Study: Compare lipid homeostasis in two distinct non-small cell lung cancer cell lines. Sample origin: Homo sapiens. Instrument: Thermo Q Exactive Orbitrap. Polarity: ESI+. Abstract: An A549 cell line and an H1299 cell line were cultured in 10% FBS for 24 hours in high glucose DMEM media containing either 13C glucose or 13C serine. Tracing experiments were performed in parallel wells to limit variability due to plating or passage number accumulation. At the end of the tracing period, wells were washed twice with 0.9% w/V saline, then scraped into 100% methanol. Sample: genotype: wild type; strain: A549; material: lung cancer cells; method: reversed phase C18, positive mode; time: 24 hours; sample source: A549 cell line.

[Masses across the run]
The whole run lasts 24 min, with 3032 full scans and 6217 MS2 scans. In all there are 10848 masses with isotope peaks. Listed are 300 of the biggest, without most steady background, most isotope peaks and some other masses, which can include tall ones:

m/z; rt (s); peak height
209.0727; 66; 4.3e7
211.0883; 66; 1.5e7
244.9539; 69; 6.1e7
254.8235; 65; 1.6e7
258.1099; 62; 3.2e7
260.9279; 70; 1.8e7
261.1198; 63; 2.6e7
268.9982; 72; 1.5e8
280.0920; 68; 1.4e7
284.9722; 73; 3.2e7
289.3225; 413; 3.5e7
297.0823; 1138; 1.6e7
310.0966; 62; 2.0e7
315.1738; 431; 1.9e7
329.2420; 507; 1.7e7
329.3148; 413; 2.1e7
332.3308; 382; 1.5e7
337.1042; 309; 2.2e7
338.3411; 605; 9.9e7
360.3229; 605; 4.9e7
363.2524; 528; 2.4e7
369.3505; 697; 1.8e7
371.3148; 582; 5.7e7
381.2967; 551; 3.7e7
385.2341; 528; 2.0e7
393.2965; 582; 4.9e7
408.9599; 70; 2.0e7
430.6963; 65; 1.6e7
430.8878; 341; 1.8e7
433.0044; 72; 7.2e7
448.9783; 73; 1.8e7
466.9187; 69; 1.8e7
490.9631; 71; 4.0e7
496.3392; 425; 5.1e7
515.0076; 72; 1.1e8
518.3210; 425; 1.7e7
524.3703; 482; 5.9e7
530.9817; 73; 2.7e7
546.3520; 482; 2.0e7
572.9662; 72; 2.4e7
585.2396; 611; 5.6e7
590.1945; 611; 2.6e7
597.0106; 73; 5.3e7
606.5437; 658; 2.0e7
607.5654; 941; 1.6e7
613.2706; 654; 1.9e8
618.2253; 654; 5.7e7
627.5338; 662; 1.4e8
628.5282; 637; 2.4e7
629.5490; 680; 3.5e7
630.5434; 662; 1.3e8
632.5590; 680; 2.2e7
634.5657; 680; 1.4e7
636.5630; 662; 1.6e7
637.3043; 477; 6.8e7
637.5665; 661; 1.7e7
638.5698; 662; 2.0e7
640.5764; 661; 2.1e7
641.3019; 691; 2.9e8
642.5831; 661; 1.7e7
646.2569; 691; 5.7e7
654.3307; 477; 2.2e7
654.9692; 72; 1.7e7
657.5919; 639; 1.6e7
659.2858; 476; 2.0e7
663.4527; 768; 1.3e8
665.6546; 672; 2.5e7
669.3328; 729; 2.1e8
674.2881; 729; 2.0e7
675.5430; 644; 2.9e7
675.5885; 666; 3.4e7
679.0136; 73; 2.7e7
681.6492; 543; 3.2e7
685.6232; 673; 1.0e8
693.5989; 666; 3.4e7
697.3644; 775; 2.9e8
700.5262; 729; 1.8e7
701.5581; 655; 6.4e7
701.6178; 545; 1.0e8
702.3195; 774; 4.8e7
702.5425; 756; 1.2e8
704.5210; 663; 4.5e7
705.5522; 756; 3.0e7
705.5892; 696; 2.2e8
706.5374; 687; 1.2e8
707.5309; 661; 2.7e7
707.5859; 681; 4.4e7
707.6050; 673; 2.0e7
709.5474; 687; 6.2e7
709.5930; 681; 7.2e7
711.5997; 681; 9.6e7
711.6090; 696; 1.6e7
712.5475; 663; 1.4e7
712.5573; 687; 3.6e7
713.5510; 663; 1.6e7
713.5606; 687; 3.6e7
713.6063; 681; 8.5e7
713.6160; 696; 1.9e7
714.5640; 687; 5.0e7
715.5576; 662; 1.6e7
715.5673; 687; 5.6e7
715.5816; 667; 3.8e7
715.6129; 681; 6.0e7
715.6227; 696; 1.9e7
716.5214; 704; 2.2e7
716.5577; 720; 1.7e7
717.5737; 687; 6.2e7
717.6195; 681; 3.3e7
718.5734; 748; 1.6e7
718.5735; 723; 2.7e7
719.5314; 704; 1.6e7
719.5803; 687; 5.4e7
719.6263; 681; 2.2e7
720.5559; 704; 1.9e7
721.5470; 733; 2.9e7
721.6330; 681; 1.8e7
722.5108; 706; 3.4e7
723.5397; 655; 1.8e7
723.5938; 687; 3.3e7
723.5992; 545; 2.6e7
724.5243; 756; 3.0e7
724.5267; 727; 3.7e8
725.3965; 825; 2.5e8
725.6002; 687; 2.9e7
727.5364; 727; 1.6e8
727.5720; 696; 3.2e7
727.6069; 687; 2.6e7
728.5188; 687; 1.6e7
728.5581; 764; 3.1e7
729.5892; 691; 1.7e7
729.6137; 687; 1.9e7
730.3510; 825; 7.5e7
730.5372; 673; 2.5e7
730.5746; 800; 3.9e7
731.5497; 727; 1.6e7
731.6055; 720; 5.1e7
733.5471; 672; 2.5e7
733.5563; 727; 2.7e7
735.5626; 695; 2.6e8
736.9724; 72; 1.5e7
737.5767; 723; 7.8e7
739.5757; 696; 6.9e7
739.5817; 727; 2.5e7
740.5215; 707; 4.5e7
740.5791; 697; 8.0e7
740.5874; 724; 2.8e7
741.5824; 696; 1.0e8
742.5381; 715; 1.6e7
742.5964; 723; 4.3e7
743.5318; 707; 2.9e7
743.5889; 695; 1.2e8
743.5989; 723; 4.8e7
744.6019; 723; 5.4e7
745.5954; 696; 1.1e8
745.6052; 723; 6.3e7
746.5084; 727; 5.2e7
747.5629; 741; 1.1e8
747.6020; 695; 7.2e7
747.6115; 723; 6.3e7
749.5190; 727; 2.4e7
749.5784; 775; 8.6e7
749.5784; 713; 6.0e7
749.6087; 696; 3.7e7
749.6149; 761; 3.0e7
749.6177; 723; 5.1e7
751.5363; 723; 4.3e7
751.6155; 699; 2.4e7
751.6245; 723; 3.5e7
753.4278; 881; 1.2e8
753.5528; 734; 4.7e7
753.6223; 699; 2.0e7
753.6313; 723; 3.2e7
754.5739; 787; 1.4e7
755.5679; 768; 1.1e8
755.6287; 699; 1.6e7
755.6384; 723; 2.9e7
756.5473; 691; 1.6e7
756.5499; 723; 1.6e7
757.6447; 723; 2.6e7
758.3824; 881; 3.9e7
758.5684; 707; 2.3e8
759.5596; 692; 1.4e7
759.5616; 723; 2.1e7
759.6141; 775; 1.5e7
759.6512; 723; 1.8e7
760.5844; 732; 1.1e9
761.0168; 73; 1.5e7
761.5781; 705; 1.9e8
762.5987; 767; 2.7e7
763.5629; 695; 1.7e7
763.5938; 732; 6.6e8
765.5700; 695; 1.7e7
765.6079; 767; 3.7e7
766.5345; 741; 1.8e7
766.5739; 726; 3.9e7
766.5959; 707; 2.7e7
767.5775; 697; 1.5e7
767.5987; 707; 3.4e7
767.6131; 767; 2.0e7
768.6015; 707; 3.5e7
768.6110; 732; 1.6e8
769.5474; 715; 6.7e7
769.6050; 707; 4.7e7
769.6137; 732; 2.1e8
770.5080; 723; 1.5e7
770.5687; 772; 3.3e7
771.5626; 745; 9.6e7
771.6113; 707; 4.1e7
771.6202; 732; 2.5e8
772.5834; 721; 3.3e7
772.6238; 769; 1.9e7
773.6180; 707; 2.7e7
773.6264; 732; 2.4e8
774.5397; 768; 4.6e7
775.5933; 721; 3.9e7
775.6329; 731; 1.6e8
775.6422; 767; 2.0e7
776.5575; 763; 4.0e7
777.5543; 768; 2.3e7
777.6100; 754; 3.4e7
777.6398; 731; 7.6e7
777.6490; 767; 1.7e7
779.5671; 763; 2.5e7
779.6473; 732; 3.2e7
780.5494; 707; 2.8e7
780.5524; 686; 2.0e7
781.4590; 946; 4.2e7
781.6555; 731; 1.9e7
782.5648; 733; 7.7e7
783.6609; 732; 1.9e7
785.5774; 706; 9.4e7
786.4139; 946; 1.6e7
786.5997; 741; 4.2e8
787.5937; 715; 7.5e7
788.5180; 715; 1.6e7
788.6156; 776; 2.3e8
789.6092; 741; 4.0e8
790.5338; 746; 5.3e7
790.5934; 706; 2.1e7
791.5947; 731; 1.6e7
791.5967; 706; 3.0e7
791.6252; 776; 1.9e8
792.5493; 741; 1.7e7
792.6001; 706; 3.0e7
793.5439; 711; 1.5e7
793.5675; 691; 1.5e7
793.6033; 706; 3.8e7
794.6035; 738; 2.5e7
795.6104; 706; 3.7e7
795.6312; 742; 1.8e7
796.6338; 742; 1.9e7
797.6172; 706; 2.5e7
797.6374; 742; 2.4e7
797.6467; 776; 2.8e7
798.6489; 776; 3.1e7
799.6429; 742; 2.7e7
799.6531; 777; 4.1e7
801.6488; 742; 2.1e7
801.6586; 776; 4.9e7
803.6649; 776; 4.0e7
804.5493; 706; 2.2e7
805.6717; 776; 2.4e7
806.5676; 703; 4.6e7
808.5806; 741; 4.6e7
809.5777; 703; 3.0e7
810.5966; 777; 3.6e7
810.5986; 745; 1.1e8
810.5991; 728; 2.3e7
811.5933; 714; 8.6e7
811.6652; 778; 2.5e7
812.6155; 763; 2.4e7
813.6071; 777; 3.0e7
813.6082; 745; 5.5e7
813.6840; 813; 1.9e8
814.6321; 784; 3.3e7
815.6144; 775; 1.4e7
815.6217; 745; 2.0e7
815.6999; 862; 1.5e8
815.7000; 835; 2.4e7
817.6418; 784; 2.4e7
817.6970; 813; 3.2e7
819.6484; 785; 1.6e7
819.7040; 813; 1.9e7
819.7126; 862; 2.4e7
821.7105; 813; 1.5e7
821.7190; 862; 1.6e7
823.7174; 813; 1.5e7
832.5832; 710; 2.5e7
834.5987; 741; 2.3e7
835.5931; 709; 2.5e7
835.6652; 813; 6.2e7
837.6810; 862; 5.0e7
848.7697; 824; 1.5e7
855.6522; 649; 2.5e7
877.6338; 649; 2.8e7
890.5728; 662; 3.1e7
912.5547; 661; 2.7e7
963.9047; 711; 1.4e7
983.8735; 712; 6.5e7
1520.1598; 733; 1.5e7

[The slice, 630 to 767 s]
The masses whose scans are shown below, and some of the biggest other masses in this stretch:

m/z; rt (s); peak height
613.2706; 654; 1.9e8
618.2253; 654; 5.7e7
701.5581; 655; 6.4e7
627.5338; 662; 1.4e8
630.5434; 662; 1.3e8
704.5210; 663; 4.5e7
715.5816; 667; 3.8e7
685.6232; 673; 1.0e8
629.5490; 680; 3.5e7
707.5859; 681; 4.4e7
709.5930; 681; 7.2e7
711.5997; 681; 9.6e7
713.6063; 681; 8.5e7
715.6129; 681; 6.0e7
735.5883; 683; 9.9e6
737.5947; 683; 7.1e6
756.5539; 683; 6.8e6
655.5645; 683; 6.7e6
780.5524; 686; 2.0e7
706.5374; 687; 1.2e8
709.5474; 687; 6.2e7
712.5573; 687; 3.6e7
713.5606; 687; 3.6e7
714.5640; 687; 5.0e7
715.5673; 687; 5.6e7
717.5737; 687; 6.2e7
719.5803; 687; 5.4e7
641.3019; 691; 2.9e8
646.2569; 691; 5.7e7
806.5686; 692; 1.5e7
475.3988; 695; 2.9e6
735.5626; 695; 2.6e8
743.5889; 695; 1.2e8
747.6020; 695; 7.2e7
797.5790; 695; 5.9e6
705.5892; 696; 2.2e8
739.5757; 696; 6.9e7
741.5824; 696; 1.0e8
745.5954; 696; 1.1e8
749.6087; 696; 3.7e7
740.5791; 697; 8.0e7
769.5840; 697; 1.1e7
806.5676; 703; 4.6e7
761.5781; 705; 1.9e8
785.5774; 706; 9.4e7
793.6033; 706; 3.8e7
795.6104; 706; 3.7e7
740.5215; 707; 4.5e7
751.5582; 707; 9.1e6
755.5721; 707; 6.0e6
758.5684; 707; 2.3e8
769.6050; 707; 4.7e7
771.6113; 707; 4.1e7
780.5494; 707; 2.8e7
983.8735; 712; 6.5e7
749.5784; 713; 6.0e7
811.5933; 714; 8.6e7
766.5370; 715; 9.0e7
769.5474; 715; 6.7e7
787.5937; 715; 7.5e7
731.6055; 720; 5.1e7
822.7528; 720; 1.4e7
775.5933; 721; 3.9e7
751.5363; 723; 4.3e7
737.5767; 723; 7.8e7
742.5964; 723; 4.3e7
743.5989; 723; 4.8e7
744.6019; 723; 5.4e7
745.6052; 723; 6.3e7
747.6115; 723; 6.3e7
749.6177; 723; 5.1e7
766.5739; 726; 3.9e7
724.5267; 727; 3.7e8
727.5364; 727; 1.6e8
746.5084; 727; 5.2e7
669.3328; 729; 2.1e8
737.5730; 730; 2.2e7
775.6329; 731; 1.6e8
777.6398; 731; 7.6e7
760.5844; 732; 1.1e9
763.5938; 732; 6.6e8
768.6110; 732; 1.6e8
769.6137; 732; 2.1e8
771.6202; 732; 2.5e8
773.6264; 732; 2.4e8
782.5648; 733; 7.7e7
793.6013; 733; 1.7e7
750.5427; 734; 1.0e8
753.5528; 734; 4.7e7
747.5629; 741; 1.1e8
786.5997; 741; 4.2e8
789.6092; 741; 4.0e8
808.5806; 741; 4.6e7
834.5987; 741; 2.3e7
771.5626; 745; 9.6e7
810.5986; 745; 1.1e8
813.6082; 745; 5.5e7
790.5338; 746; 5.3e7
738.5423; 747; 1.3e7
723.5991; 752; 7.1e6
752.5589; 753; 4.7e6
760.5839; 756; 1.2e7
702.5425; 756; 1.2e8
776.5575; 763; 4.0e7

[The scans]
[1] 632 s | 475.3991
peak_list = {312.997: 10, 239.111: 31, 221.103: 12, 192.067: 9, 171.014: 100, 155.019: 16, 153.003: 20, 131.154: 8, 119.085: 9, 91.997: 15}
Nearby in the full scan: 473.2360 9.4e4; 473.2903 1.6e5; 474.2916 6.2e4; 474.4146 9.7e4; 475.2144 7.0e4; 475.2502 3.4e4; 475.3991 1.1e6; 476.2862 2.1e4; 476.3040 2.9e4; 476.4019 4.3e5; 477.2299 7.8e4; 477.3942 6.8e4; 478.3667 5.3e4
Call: Fragments with one fitting formula: 131.154 C7H19N2+, 119.085 C9H11+.

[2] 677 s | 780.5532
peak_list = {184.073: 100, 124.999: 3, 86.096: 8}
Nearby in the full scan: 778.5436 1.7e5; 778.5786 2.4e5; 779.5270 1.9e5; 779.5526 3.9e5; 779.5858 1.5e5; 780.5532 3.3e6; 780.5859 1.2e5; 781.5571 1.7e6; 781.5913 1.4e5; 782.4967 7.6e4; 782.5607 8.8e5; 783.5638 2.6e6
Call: [M+H]+ of PC 36:5, C44H78NO8P (rule-based lipid annotation).
Assigned peaks:
86.096 C5H12N+
184.073 C5H15NO4P+

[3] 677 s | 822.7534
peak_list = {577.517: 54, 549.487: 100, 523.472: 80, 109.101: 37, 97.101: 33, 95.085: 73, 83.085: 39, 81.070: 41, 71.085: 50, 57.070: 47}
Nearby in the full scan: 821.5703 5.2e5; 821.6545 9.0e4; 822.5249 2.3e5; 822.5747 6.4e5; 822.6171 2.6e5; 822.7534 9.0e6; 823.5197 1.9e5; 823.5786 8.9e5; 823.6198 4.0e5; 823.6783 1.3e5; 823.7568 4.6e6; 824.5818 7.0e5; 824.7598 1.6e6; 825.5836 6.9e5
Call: [M+NH4]+ of TG 48:1, C51H96O6 (rule-based lipid annotation).
Assigned peaks:
57.070 C4H9+
71.085 C5H11+
81.070 C6H9+
83.085 C6H11+
95.085 C7H11+
97.101 C7H13+
109.101 C8H13+
523.472 C33H63O4+
549.487 C35H65O4+
577.517 C37H69O4+

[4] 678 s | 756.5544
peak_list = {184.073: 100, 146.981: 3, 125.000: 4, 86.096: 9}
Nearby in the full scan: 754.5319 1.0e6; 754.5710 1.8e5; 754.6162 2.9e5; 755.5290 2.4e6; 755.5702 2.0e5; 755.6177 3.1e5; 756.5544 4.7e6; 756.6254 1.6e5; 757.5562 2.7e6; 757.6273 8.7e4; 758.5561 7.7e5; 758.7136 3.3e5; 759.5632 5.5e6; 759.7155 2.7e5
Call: C42H79NO8P+; most likely C42H78NO8P as [M+H]+. No structure assigned. Estimated probability 0.97. Likely class: Glycerophospholipids.
Assigned peaks:
86.096 C5H12N+
184.073 C5H15NO4P+

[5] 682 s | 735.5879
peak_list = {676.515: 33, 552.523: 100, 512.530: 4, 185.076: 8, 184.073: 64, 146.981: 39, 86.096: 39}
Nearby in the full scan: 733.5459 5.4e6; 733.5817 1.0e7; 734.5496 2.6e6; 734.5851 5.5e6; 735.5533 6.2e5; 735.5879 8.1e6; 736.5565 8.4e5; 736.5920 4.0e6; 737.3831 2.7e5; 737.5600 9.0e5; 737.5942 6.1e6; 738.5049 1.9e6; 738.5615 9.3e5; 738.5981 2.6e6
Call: Neutral losses: C3H9N to 676.515. Fragments with one fitting formula: 86.096 C5H12N+.

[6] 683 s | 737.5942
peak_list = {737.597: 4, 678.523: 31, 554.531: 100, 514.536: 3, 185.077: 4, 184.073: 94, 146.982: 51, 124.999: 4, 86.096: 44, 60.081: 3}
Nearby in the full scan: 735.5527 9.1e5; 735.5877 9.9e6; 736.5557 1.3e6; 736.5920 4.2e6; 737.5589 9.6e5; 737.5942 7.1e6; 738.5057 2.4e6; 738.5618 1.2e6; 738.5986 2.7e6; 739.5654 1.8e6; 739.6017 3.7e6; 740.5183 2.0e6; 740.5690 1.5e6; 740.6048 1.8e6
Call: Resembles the [M+Na]+ spectrum of SM 36:2;O2 (m/z 751.5724); the precursor differs by +H2 -O. So [M+Na]+ of C41H83N2O5P. Probably a carbonyl reduced to CH2; the site is not known. The link is tentative.
Assigned peaks:
86.096 C5H12N+
146.982 C2H5NaO4P+
554.531 C38H68NO+
737.597 C41H83N2NaO5P+ (precursor)

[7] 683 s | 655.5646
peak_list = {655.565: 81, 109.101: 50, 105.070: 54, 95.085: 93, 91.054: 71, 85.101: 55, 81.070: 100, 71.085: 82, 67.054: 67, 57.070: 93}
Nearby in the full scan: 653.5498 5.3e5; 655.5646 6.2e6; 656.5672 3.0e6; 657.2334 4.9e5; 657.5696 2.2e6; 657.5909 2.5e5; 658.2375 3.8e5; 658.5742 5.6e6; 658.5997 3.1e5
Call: Ion formula probably C43H75O4+.
Assigned peaks:
57.070 C4H9+
67.054 C5H7+
71.085 C5H11+
81.070 C6H9+
85.101 C6H13+
91.054 C7H7+
95.085 C7H11+
105.070 C8H9+
109.101 C8H13+
655.565 C43H75O4+ (precursor)

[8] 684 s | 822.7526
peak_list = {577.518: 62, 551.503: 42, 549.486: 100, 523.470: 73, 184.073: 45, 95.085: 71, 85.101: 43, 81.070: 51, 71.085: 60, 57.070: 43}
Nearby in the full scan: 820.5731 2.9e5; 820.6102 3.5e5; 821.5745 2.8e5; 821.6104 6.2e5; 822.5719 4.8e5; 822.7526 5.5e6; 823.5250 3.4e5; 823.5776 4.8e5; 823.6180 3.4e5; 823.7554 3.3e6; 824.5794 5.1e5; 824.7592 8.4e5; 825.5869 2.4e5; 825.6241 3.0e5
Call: Lipid: TG 48:1 (C51H96O6, [M+NH4]+).
Assigned peaks:
57.070 C4H9+
71.085 C5H11+
81.070 C6H9+
85.101 C6H13+
95.085 C7H11+
523.470 C33H63O4+
549.486 C35H65O4+
551.503 C35H67O4+
577.518 C37H69O4+

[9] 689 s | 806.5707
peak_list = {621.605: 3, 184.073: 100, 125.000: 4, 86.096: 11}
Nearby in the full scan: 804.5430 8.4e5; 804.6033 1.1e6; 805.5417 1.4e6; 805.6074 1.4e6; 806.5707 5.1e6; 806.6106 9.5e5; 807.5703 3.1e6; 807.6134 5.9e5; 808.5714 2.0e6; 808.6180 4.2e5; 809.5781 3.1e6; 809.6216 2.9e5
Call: Lipid: PC 38:6 (C46H80NO8P, [M+H]+). Sum composition; the individual chains are not resolved.
Assigned peaks:
86.096 C5H12N+
184.073 C5H15NO4P+

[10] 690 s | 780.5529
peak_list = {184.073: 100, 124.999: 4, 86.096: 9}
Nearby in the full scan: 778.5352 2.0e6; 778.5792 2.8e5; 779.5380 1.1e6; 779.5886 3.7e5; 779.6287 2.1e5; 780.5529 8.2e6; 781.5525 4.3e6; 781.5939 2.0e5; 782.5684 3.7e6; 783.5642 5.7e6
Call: C44H79NO8P+; most likely C44H78NO8P as [M+H]+. No structure assigned. Estimated probability 1.00. Likely class: Glycerophospholipids.
Assigned peaks:
86.096 C5H12N+
124.999 C2H6O4P+
184.073 C5H15NO4P+

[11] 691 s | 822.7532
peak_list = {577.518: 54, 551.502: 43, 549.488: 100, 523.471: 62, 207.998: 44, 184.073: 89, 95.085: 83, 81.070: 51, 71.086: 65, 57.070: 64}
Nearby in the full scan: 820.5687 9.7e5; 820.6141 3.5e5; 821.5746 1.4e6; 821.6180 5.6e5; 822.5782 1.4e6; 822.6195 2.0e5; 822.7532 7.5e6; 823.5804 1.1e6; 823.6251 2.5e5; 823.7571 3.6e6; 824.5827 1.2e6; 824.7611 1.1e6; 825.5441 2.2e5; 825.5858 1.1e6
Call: The ion is best explained as C51H100NO6+.
Assigned peaks:
57.070 C4H9+
71.086 C5H11+
81.070 C6H9+
95.085 C7H11+
523.471 C33H63O4+
549.488 C35H65O4+
551.502 C35H67O4+
577.518 C37H69O4+

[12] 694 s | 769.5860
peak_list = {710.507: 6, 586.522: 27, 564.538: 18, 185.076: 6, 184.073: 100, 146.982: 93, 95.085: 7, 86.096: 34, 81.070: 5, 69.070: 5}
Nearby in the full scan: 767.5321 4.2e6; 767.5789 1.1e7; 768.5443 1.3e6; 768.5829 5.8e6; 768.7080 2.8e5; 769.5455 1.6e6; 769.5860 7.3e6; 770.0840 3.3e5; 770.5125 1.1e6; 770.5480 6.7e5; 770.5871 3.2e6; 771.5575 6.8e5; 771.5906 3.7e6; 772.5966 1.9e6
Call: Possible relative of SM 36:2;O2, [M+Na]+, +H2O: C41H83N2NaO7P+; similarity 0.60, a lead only. Fragments with one fitting formula: 95.085 C7H11+, 86.096 C5H12N+, 81.070 C6H9+.

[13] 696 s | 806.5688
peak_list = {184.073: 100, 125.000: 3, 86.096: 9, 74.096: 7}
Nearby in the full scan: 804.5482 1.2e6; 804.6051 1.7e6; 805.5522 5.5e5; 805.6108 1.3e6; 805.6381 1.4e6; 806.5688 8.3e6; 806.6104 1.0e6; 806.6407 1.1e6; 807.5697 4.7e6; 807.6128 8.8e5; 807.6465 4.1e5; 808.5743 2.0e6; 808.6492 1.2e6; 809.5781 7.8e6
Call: Level 3: PC 38:6 | C46H80NO8P | [M+H]+.
Assigned peaks:
74.096 C4H12N+
86.096 C5H12N+
184.073 C5H15NO4P+

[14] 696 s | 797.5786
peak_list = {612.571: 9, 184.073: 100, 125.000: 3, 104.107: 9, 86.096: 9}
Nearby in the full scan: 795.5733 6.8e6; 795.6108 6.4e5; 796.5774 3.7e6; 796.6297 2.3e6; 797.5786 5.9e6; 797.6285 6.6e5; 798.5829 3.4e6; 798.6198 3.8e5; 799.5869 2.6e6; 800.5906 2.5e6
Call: Fragments with one fitting formula: 104.107 C5H14NO+, 86.096 C5H12N+.

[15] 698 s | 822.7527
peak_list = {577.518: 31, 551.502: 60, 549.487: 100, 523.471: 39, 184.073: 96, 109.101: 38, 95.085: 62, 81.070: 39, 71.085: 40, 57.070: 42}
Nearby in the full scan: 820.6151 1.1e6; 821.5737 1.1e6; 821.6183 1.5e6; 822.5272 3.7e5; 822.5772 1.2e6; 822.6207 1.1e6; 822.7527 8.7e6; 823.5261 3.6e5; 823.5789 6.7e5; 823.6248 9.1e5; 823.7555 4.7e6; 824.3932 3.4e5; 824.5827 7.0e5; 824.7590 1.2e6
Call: Formula only (level 4): ion C51H100NO6+; adduct uncertain.
Assigned peaks:
57.070 C4H9+
71.085 C5H11+
81.070 C6H9+
95.085 C7H11+
109.101 C8H13+
523.471 C33H63O4+
549.487 C35H65O4+
551.502 C35H67O4+
577.518 C37H69O4+

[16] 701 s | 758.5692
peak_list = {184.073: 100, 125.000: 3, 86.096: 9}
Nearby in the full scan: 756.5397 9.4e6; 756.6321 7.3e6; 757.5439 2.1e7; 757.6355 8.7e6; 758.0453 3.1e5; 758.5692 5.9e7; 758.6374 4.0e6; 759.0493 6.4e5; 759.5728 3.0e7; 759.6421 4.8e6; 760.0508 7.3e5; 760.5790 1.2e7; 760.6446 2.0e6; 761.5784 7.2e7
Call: Lipid PC 34:2 (C42H80NO8P, [M+H]+); chains and positions are not fixed. Estimated probability 0.97.
Assigned peaks:
86.096 C5H12N+
184.073 C5H15NO4P+

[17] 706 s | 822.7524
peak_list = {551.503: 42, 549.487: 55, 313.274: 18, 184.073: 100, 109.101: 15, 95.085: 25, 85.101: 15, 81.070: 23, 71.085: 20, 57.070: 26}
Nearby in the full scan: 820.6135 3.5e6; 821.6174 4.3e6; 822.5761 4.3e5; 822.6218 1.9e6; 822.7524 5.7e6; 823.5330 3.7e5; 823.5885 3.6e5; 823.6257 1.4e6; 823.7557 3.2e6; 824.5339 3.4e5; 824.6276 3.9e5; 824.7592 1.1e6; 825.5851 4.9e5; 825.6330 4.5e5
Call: Precursor ion composition C51H100NO6+; no structure assigned.
Assigned peaks:
57.070 C4H9+
71.085 C5H11+
81.070 C6H9+
85.101 C6H13+
95.085 C7H11+
109.101 C8H13+
313.274 C19H37O3+
549.487 C35H65O4+
551.503 C35H67O4+

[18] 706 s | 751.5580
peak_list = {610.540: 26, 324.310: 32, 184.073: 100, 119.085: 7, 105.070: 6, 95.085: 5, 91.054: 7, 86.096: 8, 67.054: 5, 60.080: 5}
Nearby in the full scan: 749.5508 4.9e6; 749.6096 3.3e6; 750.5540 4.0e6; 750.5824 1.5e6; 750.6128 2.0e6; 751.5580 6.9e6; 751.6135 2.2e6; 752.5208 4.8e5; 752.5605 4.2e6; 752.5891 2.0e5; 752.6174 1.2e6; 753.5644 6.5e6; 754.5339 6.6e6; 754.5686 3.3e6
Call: Neutral losses: C2H8NO4P to 610.540. Fragments with one fitting formula: 119.085 C9H11+, 105.070 C8H9+, 95.085 C7H11+, 91.054 C7H7+, 86.096 C5H12N+, 67.054 C5H7+, 60.080 C3H10N+.

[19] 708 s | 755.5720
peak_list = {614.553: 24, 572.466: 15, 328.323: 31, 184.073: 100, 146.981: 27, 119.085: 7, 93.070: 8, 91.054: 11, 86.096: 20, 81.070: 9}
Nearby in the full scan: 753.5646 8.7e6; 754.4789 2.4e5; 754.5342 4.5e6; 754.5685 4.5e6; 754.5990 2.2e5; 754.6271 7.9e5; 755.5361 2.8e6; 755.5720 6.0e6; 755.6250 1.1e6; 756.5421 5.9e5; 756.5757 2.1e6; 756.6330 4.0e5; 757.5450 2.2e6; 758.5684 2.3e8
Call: Neutral losses: C2H8NO4P to 614.553. Fragments with one fitting formula: 119.085 C9H11+, 93.070 C7H9+, 91.054 C7H7+, 86.096 C5H12N+, 81.070 C6H9+.

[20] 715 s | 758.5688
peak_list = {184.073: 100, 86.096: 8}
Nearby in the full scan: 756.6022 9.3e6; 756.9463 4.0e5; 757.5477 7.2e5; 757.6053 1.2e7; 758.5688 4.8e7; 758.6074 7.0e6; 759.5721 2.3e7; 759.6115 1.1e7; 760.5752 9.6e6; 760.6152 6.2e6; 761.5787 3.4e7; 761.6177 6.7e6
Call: Level 3: PC 34:2 | C42H80NO8P | [M+H]+.
Assigned peaks:
86.096 C5H12N+
184.073 C5H15NO4P+

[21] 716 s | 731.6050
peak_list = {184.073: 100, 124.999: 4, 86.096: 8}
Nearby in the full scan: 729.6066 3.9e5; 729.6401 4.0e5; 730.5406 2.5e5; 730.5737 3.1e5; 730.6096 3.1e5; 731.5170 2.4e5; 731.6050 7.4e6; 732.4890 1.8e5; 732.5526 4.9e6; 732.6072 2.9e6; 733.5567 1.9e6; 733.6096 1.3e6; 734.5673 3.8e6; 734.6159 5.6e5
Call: SM 36:1;O2, C41H83N2O6P, [M+H]+; sphingomyelin by its class-specific fragments.
Assigned peaks:
86.096 C5H12N+
124.999 C2H6O4P+
184.073 C5H15NO4P+

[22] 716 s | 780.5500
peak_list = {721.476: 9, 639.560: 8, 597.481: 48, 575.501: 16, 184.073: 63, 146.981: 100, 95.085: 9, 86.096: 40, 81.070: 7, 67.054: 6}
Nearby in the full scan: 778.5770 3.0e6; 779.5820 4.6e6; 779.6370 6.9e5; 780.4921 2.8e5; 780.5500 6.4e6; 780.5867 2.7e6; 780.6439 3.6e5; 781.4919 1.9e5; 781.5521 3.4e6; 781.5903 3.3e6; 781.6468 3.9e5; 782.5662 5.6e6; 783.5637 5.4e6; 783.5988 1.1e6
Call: This mass peaks at the same time as that of scan 16, and the two masses fit one molecule, C42H80NO8P, as [M+H]+ there and [M+Na]+ here. That would make the ion C42H80NNaO8P+.
Assigned peaks:
67.054 C5H7+
81.070 C6H9+
86.096 C5H12N+
95.085 C7H11+
146.981 C2H5NaO4P+
721.476 C39H71NaO8P+ (C3H9N lost)

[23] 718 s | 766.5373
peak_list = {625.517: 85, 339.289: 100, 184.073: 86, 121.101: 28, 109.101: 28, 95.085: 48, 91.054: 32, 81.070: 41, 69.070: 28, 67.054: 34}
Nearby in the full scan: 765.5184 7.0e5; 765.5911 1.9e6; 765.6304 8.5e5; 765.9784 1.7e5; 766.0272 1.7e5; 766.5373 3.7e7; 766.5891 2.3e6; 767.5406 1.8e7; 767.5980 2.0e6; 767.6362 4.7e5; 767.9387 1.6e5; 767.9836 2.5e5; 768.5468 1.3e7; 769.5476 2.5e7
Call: Composition C43H77NO8P+; not identified further. Estimated probability 1.00. Likely class: Glycerophospholipids.
Assigned peaks:
67.054 C5H7+
69.070 C5H9+
81.070 C6H9+
91.054 C7H7+
95.085 C7H11+
109.101 C8H13+
121.101 C9H13+
184.073 C5H15NO4P+
339.289 C21H39O3+

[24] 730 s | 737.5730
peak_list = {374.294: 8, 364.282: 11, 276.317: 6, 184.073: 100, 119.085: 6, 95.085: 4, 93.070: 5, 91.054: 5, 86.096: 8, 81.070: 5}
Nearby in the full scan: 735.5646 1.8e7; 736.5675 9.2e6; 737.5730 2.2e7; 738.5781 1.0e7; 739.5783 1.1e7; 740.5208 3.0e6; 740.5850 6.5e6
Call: Fragments with one fitting formula: 119.085 C9H11+, 93.070 C7H9+, 86.096 C5H12N+, 81.070 C6H9+.

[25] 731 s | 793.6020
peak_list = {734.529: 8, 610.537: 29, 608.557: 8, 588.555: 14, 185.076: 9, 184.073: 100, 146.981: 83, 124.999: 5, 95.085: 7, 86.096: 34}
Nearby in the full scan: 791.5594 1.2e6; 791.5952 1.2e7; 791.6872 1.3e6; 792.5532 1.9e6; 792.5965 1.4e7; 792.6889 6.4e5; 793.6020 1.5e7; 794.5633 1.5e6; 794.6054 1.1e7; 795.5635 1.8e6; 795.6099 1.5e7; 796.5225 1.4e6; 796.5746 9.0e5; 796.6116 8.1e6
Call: Fragments with one fitting formula: 95.085 C7H11+, 86.096 C5H12N+.

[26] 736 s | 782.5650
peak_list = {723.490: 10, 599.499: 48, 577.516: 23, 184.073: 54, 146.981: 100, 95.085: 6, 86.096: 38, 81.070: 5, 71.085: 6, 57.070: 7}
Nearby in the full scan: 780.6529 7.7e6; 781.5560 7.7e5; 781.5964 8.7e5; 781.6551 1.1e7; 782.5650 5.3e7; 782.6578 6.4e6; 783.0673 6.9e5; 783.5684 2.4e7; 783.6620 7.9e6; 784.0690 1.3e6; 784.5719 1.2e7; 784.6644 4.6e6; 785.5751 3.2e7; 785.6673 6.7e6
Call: Lipid PC 34:1 (C42H82NO8P, [M+Na]+); chains and positions are not fixed. Estimated probability 0.92.
Assigned peaks:
57.070 C4H9+
71.085 C5H11+
81.070 C6H9+
86.096 C5H12N+
95.085 C7H11+
146.981 C2H5NaO4P+
599.499 C37H68NaO4+
723.490 C39H73NaO8P+ (C3H9N lost)

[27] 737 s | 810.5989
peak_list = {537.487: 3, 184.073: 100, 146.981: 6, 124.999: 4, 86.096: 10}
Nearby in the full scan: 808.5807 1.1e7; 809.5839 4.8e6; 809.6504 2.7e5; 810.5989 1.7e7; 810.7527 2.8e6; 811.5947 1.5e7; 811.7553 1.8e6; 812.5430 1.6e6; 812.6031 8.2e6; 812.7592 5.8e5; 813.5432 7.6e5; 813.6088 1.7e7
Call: C46H85NO8P+; most likely C46H84NO8P as [M+H]+. No structure assigned. Estimated probability 0.97. Likely class: Glycerophospholipids.
Assigned peaks:
86.096 C5H12N+
124.999 C2H6O4P+
184.073 C5H15NO4P+

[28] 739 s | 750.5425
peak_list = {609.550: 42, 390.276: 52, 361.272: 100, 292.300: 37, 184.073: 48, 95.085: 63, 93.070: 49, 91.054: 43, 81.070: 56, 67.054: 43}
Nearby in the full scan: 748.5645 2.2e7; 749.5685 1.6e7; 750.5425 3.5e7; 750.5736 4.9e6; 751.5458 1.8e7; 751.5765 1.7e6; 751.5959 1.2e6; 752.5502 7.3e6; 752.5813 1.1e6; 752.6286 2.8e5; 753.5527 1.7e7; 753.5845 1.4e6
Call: Composition C43H77NO7P+; not identified further. Estimated probability 1.00. Likely class: Glycerophospholipids.
Assigned peaks:
67.054 C5H7+
81.070 C6H9+
91.054 C7H7+
93.070 C7H9+
95.085 C7H11+
184.073 C5H15NO4P+
292.300 C20H38N+
361.272 C23H37O3+
390.276 C20H41NO4P+

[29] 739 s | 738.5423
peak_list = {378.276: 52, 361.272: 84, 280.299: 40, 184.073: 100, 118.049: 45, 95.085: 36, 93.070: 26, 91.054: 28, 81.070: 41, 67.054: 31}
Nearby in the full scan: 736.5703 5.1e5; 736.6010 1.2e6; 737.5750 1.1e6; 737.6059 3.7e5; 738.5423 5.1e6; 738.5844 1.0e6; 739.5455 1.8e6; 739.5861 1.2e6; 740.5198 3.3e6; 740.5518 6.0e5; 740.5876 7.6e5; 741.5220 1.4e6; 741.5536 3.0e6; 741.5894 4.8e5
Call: ether phosphatidylcholine; PC O-34:5; C42H76NO7P; [M+H]+.
Assigned peaks:
67.054 C5H7+
81.070 C6H9+
91.054 C7H7+
93.070 C7H9+
95.085 C7H11+
118.049 C4H8NO3+
184.073 C5H15NO4P+
280.299 C19H38N+
361.272 C23H37O3+
378.276 C19H41NO4P+

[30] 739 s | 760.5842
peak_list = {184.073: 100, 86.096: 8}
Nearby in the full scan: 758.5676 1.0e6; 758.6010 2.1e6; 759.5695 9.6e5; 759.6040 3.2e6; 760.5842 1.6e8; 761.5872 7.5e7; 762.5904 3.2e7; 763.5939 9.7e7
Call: Elutes with scan 26, and together they fit one molecule, C42H82NO8P, as [M+Na]+ there and [M+H]+ here. That would make the ion C42H83NO8P+.
Assigned peaks:
86.096 C5H12N+
184.073 C5H15NO4P+

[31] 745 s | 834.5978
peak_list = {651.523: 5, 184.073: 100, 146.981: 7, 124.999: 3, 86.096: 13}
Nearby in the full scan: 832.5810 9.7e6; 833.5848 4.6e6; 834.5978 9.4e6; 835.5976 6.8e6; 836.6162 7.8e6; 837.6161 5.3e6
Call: Lipid PC 40:6 (C48H84NO8P, [M+H]+); chains and positions are not fixed. Estimated probability 0.98.
Assigned peaks:
86.096 C5H12N+
184.073 C5H15NO4P+

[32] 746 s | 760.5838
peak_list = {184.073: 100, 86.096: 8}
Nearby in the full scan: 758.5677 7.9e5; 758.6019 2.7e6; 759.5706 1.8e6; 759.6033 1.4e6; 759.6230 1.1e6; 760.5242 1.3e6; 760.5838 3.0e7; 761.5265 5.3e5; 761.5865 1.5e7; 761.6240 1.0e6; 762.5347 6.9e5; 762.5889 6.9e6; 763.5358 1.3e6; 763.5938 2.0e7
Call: Elutes with scan 26, and the two masses fit one molecule, C42H82NO8P, as [M+Na]+ there and [M+H]+ here. So this ion is probably C42H83NO8P+.
Assigned peaks:
86.096 C5H12N+
184.073 C5H15NO4P+

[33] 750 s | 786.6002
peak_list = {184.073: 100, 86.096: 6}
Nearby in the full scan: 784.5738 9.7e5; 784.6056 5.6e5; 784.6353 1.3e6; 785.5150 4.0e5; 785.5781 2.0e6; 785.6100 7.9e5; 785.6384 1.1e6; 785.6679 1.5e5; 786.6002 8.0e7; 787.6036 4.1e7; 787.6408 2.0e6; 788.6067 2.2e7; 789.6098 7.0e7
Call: Composition C44H85NO8P+; not identified further. Estimated probability 1.00. Likely class: Glycerophospholipids.
Assigned peaks:
86.096 C5H12N+
184.073 C5H15NO4P+

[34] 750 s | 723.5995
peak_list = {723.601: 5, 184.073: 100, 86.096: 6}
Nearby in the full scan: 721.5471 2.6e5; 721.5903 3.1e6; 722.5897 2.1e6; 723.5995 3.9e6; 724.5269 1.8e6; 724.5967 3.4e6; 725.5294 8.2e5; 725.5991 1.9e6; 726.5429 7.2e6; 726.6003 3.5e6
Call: Fragments with one fitting formula: 86.096 C5H12N+.

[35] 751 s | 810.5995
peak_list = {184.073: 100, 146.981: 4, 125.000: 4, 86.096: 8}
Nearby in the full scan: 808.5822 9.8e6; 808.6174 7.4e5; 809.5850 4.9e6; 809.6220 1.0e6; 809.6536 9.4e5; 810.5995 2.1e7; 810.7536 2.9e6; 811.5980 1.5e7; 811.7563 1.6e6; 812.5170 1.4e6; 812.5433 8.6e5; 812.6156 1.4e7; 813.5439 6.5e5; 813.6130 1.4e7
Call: C46H85NO8P+; most likely C46H84NO8P as [M+H]+. No structure assigned. Estimated probability 0.93. Likely class: Glycerophospholipids.
Assigned peaks:
86.096 C5H12N+
125.000 C2H6O4P+
184.073 C5H15NO4P+

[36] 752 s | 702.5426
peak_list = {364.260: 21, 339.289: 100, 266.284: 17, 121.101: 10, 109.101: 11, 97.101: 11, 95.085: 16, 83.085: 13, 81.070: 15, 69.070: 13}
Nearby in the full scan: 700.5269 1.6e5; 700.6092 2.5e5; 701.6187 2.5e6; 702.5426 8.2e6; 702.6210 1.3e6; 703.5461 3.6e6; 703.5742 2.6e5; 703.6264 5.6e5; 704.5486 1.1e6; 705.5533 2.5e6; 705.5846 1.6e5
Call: Composition C39H77NO7P+; not identified further. Estimated probability 0.99. Likely class: Glycerophospholipids.
Assigned peaks:
69.070 C5H9+
81.070 C6H9+
83.085 C6H11+
95.085 C7H11+
97.101 C7H13+
109.101 C8H13+
121.101 C9H13+
266.284 C18H36N+
339.289 C21H39O3+
364.260 C18H39NO4P+

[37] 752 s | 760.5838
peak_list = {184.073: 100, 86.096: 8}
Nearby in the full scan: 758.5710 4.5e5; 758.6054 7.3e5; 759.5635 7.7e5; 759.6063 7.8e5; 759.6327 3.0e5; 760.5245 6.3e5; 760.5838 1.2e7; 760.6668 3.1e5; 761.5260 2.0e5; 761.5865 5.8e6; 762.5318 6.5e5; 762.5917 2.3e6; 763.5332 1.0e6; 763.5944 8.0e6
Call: PC 34:1, C42H82NO8P, [M+H]+; phosphatidylcholine by its class-specific fragments.
Assigned peaks:
86.096 C5H12N+
184.073 C5H15NO4P+

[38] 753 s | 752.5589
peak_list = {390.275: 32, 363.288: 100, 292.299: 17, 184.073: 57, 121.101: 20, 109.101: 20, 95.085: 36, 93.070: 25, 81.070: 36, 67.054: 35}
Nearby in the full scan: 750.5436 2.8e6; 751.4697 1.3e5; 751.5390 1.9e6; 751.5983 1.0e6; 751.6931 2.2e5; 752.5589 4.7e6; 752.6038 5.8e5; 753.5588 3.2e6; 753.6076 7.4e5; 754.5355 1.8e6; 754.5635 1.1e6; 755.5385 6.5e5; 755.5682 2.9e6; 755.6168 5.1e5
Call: Composition C43H79NO7P+; not identified further. Estimated probability 0.99. Likely class: Glycerophospholipids.
Assigned peaks:
67.054 C5H7+
81.070 C6H9+
93.070 C7H9+
95.085 C7H11+
109.101 C8H13+
121.101 C9H13+
184.073 C5H15NO4P+
292.299 C20H38N+
363.288 C23H39O3+
390.275 C20H41NO4P+

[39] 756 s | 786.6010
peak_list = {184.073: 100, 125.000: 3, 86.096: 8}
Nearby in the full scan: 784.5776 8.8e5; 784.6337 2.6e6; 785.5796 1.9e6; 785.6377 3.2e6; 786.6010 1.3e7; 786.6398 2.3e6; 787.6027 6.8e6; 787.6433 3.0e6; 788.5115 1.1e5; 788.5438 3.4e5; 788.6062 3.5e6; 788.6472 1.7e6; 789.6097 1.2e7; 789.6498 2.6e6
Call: [M+H]+ of PC 36:2, C44H84NO8P (rule-based lipid annotation).
Assigned peaks:
86.096 C5H12N+
184.073 C5H15NO4P+

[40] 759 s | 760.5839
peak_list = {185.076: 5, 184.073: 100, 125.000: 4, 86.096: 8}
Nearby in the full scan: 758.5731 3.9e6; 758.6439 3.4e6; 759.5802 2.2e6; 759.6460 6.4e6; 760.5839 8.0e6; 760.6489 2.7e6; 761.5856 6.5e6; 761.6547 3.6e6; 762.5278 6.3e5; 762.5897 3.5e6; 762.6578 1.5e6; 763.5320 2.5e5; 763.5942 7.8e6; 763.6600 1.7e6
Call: phosphatidylcholine; PC 34:1; C42H82NO8P; [M+H]+.
Assigned peaks:
86.096 C5H12N+
184.073 C5H15NO4P+

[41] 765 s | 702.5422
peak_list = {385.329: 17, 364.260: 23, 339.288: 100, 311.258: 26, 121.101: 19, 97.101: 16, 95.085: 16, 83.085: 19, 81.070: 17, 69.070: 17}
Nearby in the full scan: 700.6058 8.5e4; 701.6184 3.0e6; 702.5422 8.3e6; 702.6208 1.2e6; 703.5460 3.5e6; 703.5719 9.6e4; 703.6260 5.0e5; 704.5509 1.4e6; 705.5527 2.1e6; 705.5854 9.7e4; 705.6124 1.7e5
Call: C39H77NO7P+; most likely C39H76NO7P as [M+H]+. No structure assigned. Estimated probability 0.91. Likely class: Glycerophospholipids.
Assigned peaks:
69.070 C5H9+
81.070 C6H9+
83.085 C6H11+
95.085 C7H11+
97.101 C7H13+
121.101 C9H13+
311.258 C19H35O3+
339.288 C21H39O3+
364.260 C18H39NO4P+
385.329 C23H45O4+

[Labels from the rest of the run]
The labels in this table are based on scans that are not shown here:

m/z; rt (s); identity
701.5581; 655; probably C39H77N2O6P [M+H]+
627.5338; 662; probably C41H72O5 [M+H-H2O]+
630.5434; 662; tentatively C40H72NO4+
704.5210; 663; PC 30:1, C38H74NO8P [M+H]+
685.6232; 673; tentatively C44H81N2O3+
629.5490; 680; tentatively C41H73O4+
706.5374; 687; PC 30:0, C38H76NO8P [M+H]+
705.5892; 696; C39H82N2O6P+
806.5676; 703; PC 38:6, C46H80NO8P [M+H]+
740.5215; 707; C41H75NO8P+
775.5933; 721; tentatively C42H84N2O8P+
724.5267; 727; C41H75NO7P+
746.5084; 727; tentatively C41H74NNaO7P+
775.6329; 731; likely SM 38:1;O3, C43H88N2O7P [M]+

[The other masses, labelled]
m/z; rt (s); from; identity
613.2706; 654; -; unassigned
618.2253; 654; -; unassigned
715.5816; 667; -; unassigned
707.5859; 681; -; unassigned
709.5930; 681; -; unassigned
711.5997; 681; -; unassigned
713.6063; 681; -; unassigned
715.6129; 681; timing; probably [M+H]+ of the molecule that gives 737.5947 (C41H83N2O5P)
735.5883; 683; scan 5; unassigned
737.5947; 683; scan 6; probably C41H83N2O5P [M+Na]+
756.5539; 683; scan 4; probably C42H78NO8P [M+H]+
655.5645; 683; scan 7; tentatively C43H75O4+
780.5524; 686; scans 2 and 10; PC 36:5, C44H78NO8P [M+H]+
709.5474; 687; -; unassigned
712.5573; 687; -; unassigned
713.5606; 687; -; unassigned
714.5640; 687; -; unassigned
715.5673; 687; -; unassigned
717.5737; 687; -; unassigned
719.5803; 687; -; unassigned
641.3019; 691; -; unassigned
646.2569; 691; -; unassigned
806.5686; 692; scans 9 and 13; PC 38:6, C46H80NO8P [M+H]+
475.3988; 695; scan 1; unassigned
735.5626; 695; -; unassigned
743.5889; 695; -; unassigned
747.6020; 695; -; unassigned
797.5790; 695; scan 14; unassigned
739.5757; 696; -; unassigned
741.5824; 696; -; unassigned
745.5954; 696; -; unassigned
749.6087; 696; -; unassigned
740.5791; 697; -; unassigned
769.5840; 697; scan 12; unassigned
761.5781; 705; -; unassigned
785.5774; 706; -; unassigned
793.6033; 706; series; likely a PEG-type polymer or detergent, in a series with steps of C2H4O
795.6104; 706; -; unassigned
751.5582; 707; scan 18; unassigned
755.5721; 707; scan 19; unassigned
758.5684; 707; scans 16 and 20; PC 34:2, C42H80NO8P [M+H]+
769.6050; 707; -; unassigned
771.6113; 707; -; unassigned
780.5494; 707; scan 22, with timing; probably [M+Na]+ of the molecule that gives 758.5684 (PC 34:2)
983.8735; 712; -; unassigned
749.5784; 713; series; likely a PEG-type polymer or detergent, in a series with steps of C2H4O
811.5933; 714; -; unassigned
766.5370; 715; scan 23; C43H77NO8P+
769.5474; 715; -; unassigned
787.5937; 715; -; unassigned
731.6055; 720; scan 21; SM 36:1;O2, C41H83N2O6P [M+H]+
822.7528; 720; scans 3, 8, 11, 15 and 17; TG 48:1, C51H96O6 [M+NH4]+
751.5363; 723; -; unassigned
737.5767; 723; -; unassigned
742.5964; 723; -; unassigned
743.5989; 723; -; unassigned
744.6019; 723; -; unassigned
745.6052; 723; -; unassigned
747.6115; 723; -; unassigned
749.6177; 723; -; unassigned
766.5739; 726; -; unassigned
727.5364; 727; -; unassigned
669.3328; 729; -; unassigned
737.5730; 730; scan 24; unassigned
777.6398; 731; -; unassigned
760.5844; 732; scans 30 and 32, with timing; probably [M+H]+ of the molecule that gives 782.5648 (PC 34:1)
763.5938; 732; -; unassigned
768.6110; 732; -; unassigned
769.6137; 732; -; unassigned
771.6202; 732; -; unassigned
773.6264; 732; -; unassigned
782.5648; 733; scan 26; PC 34:1, C42H82NO8P [M+Na]+
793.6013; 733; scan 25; unassigned
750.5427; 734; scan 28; C43H77NO7P+
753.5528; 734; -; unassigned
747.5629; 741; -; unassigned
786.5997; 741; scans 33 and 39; PC 36:2, C44H84NO8P [M+H]+
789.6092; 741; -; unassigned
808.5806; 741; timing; probably [M+Na]+ of the molecule that gives 786.5997 (PC 36:2)
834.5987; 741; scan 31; PC 40:6, C48H84NO8P [M+H]+
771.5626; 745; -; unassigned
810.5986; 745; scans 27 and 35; probably C46H84NO8P [M+H]+
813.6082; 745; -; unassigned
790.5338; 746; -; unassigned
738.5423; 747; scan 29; PC O-34:5, C42H76NO7P [M+H]+
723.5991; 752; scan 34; unassigned
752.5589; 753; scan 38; C43H79NO7P+
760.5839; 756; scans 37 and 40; PC 34:1, C42H82NO8P [M+H]+
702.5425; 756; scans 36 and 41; probably C39H76NO7P [M+H]+
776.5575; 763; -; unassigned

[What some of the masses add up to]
- At 683 s, 2 masses probably come from one molecule, C41H83N2O5P: 737.5947 [M+Na]+ and 715.6129 [M+H]+.
- At 707 s, 2 masses probably come from one molecule, PC 34:2 (C42H80NO8P): 758.5684 [M+H]+ and 780.5494 [M+Na]+.
- At 733 s, 2 masses probably come from one molecule, PC 34:1 (C42H82NO8P): 782.5648 [M+Na]+ and 760.5844 [M+H]+.
- At 741 s, 2 masses probably come from one molecule, PC 36:2 (C44H84NO8P): 786.5997 [M+H]+ and 808.5806 [M+Na]+.